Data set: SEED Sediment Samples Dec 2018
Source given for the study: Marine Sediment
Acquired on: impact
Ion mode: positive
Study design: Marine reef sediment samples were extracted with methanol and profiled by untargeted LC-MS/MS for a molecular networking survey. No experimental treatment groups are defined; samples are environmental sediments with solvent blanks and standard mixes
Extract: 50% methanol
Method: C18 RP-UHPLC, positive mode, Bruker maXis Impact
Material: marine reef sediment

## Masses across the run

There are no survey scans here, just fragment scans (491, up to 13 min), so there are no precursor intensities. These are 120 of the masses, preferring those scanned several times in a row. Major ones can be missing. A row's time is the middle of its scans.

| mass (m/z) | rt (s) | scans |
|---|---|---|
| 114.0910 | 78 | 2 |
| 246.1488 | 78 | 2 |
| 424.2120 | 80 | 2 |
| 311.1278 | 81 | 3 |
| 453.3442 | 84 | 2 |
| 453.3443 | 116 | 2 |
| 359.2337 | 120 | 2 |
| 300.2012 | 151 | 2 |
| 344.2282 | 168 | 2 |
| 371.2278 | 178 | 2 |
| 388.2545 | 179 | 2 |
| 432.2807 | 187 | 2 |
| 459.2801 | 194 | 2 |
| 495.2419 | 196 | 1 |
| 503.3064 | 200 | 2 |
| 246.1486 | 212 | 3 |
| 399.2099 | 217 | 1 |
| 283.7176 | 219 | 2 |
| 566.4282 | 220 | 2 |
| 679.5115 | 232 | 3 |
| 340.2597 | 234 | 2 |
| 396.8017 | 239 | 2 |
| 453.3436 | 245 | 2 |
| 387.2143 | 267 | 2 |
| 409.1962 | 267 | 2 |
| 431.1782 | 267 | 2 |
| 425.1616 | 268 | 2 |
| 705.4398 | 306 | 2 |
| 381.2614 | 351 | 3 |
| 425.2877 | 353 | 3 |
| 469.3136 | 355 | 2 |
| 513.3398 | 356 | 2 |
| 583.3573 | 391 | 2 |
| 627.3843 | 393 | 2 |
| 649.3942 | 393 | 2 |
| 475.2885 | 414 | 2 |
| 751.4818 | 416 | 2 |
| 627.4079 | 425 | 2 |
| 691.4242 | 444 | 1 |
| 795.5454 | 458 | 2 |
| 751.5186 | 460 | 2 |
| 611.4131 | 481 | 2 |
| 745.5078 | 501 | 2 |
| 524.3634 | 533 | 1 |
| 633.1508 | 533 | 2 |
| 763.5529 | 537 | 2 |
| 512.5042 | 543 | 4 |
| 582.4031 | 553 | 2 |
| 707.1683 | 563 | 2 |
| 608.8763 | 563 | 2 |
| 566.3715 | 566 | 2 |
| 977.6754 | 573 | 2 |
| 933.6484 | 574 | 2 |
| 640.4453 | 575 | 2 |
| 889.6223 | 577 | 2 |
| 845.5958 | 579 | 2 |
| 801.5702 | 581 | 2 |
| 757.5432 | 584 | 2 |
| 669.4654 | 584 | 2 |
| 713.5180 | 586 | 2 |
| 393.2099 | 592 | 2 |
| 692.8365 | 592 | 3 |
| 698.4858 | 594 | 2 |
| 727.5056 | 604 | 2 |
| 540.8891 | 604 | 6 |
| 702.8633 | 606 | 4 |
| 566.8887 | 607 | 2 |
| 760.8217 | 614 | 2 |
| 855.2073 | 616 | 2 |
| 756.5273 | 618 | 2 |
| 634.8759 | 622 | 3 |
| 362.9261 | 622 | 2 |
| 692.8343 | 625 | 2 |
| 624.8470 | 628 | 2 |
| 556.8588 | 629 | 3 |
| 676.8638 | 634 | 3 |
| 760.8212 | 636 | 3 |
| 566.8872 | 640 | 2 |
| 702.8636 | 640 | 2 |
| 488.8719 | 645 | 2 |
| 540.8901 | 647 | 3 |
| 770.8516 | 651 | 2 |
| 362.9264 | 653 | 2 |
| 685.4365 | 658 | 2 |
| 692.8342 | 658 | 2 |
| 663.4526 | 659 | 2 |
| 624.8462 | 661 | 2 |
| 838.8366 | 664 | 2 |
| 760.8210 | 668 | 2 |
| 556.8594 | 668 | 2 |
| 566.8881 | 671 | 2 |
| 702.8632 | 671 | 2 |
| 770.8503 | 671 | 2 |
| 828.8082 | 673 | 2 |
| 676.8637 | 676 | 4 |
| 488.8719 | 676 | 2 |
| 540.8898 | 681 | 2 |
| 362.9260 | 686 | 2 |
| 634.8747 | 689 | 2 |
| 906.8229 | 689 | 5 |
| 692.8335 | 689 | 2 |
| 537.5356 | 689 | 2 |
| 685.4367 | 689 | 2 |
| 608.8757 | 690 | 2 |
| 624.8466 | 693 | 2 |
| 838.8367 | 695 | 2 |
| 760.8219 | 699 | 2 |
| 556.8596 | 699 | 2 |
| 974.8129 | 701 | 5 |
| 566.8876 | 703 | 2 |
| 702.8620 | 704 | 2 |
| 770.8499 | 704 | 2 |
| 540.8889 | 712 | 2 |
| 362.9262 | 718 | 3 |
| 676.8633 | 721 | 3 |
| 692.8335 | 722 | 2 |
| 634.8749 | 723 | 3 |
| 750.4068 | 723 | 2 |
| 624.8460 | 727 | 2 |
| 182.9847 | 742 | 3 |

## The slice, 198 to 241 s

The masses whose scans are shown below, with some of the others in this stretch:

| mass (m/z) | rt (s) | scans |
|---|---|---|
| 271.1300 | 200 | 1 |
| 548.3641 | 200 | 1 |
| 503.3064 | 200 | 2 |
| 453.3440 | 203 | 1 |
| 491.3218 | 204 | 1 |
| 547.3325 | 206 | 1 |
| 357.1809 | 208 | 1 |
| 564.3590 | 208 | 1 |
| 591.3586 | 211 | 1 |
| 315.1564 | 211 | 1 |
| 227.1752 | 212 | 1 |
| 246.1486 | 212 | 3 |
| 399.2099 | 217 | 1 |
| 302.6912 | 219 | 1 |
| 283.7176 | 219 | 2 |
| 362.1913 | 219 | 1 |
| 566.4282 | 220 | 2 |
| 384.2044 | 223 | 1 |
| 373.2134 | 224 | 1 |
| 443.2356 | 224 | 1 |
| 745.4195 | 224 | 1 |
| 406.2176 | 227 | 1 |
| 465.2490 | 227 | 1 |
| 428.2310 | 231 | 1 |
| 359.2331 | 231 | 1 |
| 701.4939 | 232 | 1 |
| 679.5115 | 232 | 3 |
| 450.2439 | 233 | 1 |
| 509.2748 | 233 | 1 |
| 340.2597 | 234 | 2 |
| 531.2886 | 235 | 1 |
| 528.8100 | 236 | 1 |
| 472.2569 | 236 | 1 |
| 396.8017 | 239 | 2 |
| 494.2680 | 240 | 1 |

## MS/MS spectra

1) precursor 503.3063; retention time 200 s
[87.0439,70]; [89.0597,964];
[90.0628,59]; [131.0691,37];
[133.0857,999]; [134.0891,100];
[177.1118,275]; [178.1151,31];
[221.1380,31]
[M+H]+ of undecaethylene glycol (C22H46O12); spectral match. O(CCO)CCOCCOCCOCCOCCOCCOCCOCCOCCOCCO Regioisomers cannot be ruled out by MS2. Class: Organooxygen compounds.
Peak assignments: 87.0439 C4H7O2+ | 89.0597 C4H9O2+ from *CCOCCO | 131.0691 C6H11O3+ | 133.0857 C6H13O3+ from *CCOCCOCCO | 177.1118 C8H17O4+ from *CCOCCOCCOCCO | 221.1380 C10H21O5+ from *CCOCCOCCOCCOCCO

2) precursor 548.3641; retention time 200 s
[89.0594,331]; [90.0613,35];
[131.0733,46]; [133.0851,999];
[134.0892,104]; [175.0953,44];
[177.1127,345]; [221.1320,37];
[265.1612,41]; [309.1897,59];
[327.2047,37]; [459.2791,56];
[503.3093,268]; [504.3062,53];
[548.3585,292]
C24H54NO12+; most likely C24H50O12 as [M+NH4]+. No structure assigned. Class: Organooxygen compounds.
Peak assignments: 89.0594 C4H9O2+ | 133.0851 C6H13O3+ | 175.0953 C8H15O4+ | 177.1127 C8H17O4+ | 459.2791 C20H43O11+ loss of C4H11NO | 548.3585 C24H54NO12+ precursor
Chance of each structure for C24H50O12 [M+NH4]+: CCOCCOCCOCCOCCOCCOCCOCCOCCOCCOCCOCCO (in silico): 0.13 | other: 0.87

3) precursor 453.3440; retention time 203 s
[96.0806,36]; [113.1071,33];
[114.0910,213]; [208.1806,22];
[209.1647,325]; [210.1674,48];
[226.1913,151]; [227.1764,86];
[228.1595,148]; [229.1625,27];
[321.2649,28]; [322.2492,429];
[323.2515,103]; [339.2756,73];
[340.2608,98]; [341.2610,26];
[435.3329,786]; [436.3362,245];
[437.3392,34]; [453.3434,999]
Ion formula C24H45N4O4+; adduct and structure open. Class: Lactams.
Peak assignments: 96.0806 C6H10N+ | 113.1071 C6H13N2+ | 114.0910 C6H12NO+ | 209.1647 C12H21N2O+ | 226.1913 C12H24N3O+ | 228.1595 C12H22NO3+ | 322.2492 C18H32N3O2+ loss of C6H13NO2 | 339.2756 C18H35N4O2+ loss of C6H10O2 | 435.3329 C24H43N4O3+ loss of H2O | 453.3434 C24H45N4O4+ precursor

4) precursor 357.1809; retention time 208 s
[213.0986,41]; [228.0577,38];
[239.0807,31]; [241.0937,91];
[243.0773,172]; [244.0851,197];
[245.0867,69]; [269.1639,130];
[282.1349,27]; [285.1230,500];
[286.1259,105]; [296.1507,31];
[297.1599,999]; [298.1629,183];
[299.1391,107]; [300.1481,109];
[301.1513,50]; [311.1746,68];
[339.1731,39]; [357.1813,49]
Ion formula C20H25N2O4+; adduct and structure open.
Peak assignments: 269.1639 C17H21N2O+ loss of C3H4O3 | 285.1230 C16H17N2O3+ loss of C4H8O | 297.1599 C18H21N2O2+ loss of C2H4O2 | 299.1391 C17H19N2O3+ loss of C3H6O | 311.1746 C19H23N2O2+ loss of CH2O2 | 357.1813 C20H25N2O4+ precursor

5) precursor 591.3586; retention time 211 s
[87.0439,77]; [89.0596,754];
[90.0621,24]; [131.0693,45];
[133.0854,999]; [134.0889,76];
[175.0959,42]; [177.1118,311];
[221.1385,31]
Level 2: HO-PEG13-OH | C26H54O14 | [M+H]+ | OCCOCCOCCOCCOCCOCCOCCOCCOCCOCCOCCOCCOCCO Isomers are not excluded.
Peak assignments: 87.0439 C4H7O2+ | 89.0596 C4H9O2+ from *CCOCCO | 131.0693 C6H11O3+ | 133.0854 C6H13O3+ from *CCOCCOCCO | 175.0959 C8H15O4+ | 177.1118 C8H17O4+ from *CCOCCOCCOCCO | 221.1385 C10H21O5+ from *CCOCCOCCOCCOCCO

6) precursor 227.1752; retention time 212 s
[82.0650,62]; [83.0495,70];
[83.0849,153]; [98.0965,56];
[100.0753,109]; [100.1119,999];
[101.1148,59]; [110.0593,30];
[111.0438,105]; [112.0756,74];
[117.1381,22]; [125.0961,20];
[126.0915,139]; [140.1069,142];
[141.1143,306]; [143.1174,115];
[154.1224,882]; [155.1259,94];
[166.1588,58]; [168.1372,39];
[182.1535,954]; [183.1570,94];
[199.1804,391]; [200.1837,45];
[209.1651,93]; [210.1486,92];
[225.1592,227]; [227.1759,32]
Ion formula C12H23N2O2+; adduct and structure open.
Peak assignments: 82.0650 C5H8N+ loss of C7H15NO2 | 83.0495 C5H7O+ loss of C7H16N2O | 83.0849 C6H11+ loss of C6H12N2O2 | 98.0965 C6H12N+ loss of C6H11NO2 | 100.0753 C5H10NO+ loss of C7H13NO | 100.1119 C6H14N+ loss of C6H9NO2 | 111.0438 C6H7O2+ loss of C6H16N2 | 112.0756 C6H10NO+ loss of C6H13NO | 126.0915 C7H12NO+ loss of C5H11NO | 140.1069 C8H14NO+ loss of C4H9NO | 143.1174 C7H15N2O+ loss of C5H8O | 154.1224 C9H16NO+ loss of C3H7NO | 166.1588 C11H20N+ loss of CH3NO2 | 182.1535 C11H20NO+ loss of CH3NO | 199.1804 C11H23N2O+ loss of CO | 209.1651 C12H21N2O+ loss of H2O | 210.1486 C12H20NO2+ loss of NH3 | 227.1759 C12H23N2O2+ precursor

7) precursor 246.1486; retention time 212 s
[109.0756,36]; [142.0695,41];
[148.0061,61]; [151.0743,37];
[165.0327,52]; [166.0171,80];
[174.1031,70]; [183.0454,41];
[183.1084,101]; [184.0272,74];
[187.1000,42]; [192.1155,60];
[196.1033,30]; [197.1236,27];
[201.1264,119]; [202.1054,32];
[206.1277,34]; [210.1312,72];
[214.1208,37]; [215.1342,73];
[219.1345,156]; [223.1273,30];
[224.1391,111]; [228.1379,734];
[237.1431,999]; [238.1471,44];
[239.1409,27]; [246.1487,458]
Mass differences fit H2O to 228.1379, CH3NO to 201.1264.

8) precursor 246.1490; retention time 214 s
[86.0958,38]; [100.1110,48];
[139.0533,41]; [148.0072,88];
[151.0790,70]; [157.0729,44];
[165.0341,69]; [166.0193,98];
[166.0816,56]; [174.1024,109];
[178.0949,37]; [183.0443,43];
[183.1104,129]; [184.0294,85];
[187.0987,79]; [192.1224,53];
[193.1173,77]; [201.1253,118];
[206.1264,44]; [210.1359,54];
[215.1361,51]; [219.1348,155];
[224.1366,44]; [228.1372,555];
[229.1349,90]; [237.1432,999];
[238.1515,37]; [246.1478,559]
Mass differences fit H2O to 228.1372.

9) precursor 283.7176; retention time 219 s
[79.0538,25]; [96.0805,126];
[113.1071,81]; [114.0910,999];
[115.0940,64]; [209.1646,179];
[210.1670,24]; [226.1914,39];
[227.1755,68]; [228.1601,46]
Unknown.

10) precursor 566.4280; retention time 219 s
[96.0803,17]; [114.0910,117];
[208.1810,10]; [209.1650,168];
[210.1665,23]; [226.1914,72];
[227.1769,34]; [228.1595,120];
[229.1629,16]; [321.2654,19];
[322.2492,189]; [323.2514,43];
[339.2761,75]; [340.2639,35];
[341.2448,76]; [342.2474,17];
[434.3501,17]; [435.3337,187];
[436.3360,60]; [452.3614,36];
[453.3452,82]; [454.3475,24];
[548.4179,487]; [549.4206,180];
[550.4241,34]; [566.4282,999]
C30H56N5O5+; most likely C30H55N5O5 as [M+H]+. No structure assigned.
Peak assignments: 114.0910 C6H12NO+ | 209.1650 C12H21N2O+ | 226.1914 C12H24N3O+ | 228.1595 C12H22NO3+ | 322.2492 C18H32N3O2+ | 452.3614 C29H46N3O+ | 548.4179 C30H54N5O4+ loss of H2O | 566.4282 C30H56N5O5+ precursor
Chance of each structure for C30H55N5O5 [M+H]+: O=C1CCCCCNC(=O)CCCCCNC(=O)CCCCCNC(=O)CCCCCNC(=O)CCCCCN1: 0.45 | other: 0.55

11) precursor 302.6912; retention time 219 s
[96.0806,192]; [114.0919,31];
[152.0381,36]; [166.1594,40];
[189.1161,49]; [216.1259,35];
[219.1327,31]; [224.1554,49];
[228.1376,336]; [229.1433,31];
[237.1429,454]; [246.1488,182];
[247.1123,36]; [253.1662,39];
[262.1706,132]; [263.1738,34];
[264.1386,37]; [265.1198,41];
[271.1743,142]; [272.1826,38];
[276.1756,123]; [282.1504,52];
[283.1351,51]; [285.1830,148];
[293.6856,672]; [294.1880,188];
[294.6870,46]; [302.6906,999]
Unassigned.

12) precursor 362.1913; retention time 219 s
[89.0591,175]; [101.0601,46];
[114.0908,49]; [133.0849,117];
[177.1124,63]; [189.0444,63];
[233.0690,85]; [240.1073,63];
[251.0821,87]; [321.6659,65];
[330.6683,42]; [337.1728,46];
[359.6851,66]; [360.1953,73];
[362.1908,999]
Unassigned.

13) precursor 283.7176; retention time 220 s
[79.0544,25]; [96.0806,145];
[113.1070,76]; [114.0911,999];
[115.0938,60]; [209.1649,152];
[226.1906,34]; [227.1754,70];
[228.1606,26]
Not annotated.

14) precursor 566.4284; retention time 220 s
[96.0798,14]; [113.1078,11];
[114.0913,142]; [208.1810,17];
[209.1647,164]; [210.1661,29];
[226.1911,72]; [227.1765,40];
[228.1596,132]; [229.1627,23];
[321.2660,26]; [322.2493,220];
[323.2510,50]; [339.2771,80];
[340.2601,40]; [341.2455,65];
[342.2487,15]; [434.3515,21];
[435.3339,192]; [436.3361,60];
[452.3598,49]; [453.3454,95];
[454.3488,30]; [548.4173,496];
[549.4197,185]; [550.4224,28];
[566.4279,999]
C30H56N5O5+; most likely C30H55N5O5 as [M+H]+. No structure assigned.
Peak assignments: 114.0913 C6H12NO+ | 209.1647 C12H21N2O+ | 226.1911 C12H24N3O+ | 228.1596 C12H22NO3+ | 322.2493 C18H32N3O2+ | 434.3515 C29H44N3+ | 452.3598 C24H46N5O3+ loss of C6H10O2 | 548.4173 C30H54N5O4+ loss of H2O | 566.4279 C30H56N5O5+ precursor
Chance of each structure for C30H55N5O5 [M+H]+: O=C1CCCCCNC(=O)CCCCCNC(=O)CCCCCNC(=O)CCCCCNC(=O)CCCCCN1: 0.45 | other: 0.55

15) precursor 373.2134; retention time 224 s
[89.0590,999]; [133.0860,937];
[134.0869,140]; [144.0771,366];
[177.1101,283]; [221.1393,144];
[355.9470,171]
Reads as magnesium adduct ion (MgC17H35NO4S+).

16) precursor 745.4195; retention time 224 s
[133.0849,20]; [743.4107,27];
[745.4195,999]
Ion formula C32H66NaO17+; adduct and structure open. Another ion of the same compound would help confirm this.

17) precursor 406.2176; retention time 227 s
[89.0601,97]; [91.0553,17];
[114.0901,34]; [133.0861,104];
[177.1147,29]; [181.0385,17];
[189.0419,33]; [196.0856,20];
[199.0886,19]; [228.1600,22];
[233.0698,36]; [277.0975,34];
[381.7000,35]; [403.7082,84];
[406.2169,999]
No annotation.

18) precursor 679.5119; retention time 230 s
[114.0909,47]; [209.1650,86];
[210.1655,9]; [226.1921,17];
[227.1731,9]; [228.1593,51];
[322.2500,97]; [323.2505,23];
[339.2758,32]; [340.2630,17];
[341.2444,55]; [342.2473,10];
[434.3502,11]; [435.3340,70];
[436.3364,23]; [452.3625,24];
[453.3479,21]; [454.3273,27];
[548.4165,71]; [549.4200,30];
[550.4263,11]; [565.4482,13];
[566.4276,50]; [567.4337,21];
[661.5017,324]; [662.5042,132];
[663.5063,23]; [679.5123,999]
Tentative composition C36H67N6O6+.
Peak assignments: 114.0909 C6H12NO+ | 209.1650 C12H21N2O+ | 228.1593 C12H22NO3+ | 322.2500 C20H34O3+• | 339.2758 C18H35N4O2+ | 340.2630 C23H34NO+ | 341.2444 C19H29N6+ | 454.3273 C24H44N3O5+ | 548.4165 C30H54N5O4+ loss of C6H13NO2 | 566.4276 C30H56N5O5+ loss of C6H11NO | 661.5017 C36H65N6O5+ loss of H2O | 679.5123 C36H67N6O6+ precursor

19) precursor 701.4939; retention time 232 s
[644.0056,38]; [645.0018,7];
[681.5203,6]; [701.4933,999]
Tentative composition C36H66N6NaO6+. Another ion of the same compound would help confirm this.

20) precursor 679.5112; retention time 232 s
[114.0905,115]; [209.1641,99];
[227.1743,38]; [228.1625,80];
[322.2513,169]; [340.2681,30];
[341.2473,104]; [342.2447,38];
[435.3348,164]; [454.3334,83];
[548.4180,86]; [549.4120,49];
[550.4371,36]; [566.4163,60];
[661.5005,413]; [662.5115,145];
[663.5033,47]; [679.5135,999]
Tentative composition C36H67N6O6+.
Peak assignments: 114.0905 C6H12NO+ | 209.1641 C12H21N2O+ | 227.1743 C12H23N2O2+ | 228.1625 C15H20N2+• | 322.2513 C23H32N+ | 341.2473 C23H33O2+ | 435.3348 C26H45NO4+• | 549.4120 C29H53N6O4+ loss of C7H14O2 | 550.4371 C35H56N3O2+ | 566.4163 C31H56N3O6+ loss of C5H11N3 | 661.5005 C36H65N6O5+ loss of H2O | 679.5135 C36H67N6O6+ precursor

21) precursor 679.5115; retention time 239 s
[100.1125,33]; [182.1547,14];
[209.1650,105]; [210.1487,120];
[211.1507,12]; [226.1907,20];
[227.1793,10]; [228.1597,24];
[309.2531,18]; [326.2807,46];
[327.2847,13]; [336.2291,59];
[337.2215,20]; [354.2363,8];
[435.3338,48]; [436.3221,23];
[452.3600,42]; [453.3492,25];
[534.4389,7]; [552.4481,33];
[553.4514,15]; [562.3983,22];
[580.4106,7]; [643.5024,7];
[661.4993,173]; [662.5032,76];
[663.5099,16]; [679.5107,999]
Tentatively O=C1CCCCC(=O)NCCCCCCNC(=O)CCCCC(=O)NCCCCCCNC(=O)CCCCC(=O)NCCCCCCN1 (C36H66N6O6, [M+H]+).
Peak assignments: 100.1125 C6H14N+ | 182.1547 C11H20NO+ | 209.1650 C12H21N2O+ | 210.1487 C12H20NO2+ | 226.1907 C12H24N3O+ | 227.1793 C17H23+ | 228.1597 C12H22NO3+ | 309.2531 C18H33N2O2+ | 326.2807 C18H36N3O2+ | 452.3600 C24H46N5O3+ | 552.4481 C30H58N5O4+ loss of C6H9NO2 | 661.4993 C36H65N6O5+ loss of H2O | 679.5107 C36H67N6O6+ precursor
Chance of each structure for C36H66N6O6 [M+H]+: O=C1CCCCC(=O)NCCCCCCNC(=O)CCCCC(=O)NCCCCCCNC(=O)CCCCC(=O)NCCCCCCN1: 0.60 | other: 0.40

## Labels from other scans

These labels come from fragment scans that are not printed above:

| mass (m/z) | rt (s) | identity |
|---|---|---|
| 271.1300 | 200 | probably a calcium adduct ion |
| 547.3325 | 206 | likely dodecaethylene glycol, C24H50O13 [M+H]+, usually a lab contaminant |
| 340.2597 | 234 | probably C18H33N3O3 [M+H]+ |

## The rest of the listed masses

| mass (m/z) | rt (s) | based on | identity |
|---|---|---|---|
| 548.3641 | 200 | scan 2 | probably C24H50O12 [M+NH4]+ |
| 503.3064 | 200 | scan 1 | putatively undecaethylene glycol, C22H46O12 [M+H]+, usually a lab contaminant |
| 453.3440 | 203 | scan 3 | C24H45N4O4+ |
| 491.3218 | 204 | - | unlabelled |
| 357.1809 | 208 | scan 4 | C20H25N2O4+ |
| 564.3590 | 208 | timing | probably [M+NH4]+ of the molecule that gives 547.3325 (likely dodecaethylene glycol), usually a lab contaminant |
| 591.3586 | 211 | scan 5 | putatively HO-PEG13-OH, C26H54O14 [M+H]+, usually a lab contaminant |
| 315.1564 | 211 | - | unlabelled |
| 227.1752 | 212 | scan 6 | C12H23N2O2+ |
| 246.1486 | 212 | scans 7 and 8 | unlabelled |
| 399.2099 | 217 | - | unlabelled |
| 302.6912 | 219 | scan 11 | unlabelled |
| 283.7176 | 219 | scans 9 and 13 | unlabelled |
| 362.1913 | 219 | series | likely an ethoxylated polymer, in a series with steps of C2H4O |
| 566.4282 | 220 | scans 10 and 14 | probably C30H55N5O5 [M+H]+ |
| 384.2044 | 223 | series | likely an ethoxylated polymer, in a series with steps of C2H4O |
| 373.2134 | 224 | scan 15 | probably a magnesium adduct ion |
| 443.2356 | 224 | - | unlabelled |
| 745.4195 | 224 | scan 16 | probably C32H66NaO17+ |
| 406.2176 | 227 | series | likely an ethoxylated polymer, in a series with steps of C2H4O |
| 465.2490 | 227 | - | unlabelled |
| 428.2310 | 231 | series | likely an ethoxylated polymer, in a series with steps of C2H4O |
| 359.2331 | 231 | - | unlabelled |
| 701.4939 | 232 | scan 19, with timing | probably [M+Na]+ of the molecule that gives 679.5115 (C36H66N6O6), usually a lab contaminant |
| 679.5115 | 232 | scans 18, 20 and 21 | tentatively O=C1CCCCC(=O)NCCCCCCNC(=O)CCCCC(=O)NCCCCCCNC(=O)CCCCC(=O)NCCCCCCN1, C36H66N6O6 [M+H]+, usually a lab contaminant |
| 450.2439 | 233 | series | likely an ethoxylated polymer, in a series with steps of C2H4O |
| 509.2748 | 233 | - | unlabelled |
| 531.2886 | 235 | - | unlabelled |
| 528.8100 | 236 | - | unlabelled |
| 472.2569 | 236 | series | likely an ethoxylated polymer, in a series with steps of C2H4O |
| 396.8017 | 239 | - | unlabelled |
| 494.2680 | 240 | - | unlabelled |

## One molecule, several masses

- At 206 s, 2 masses probably come from one molecule, likely dodecaethylene glycol (C24H50O13), usually a lab contaminant: 547.3325 [M+H]+ and 564.3590 [M+NH4]+.
- At 232 s, 2 masses probably come from one molecule, tentatively O=C1CCCCC(=O)NCCCCCCNC(=O)CCCCC(=O)NCCCCCCNC(=O)CCCCC(=O)NCCCCCCN1 (C36H66N6O6), usually a lab contaminant: 679.5115 [M+H]+ and 701.4939 [M+Na]+.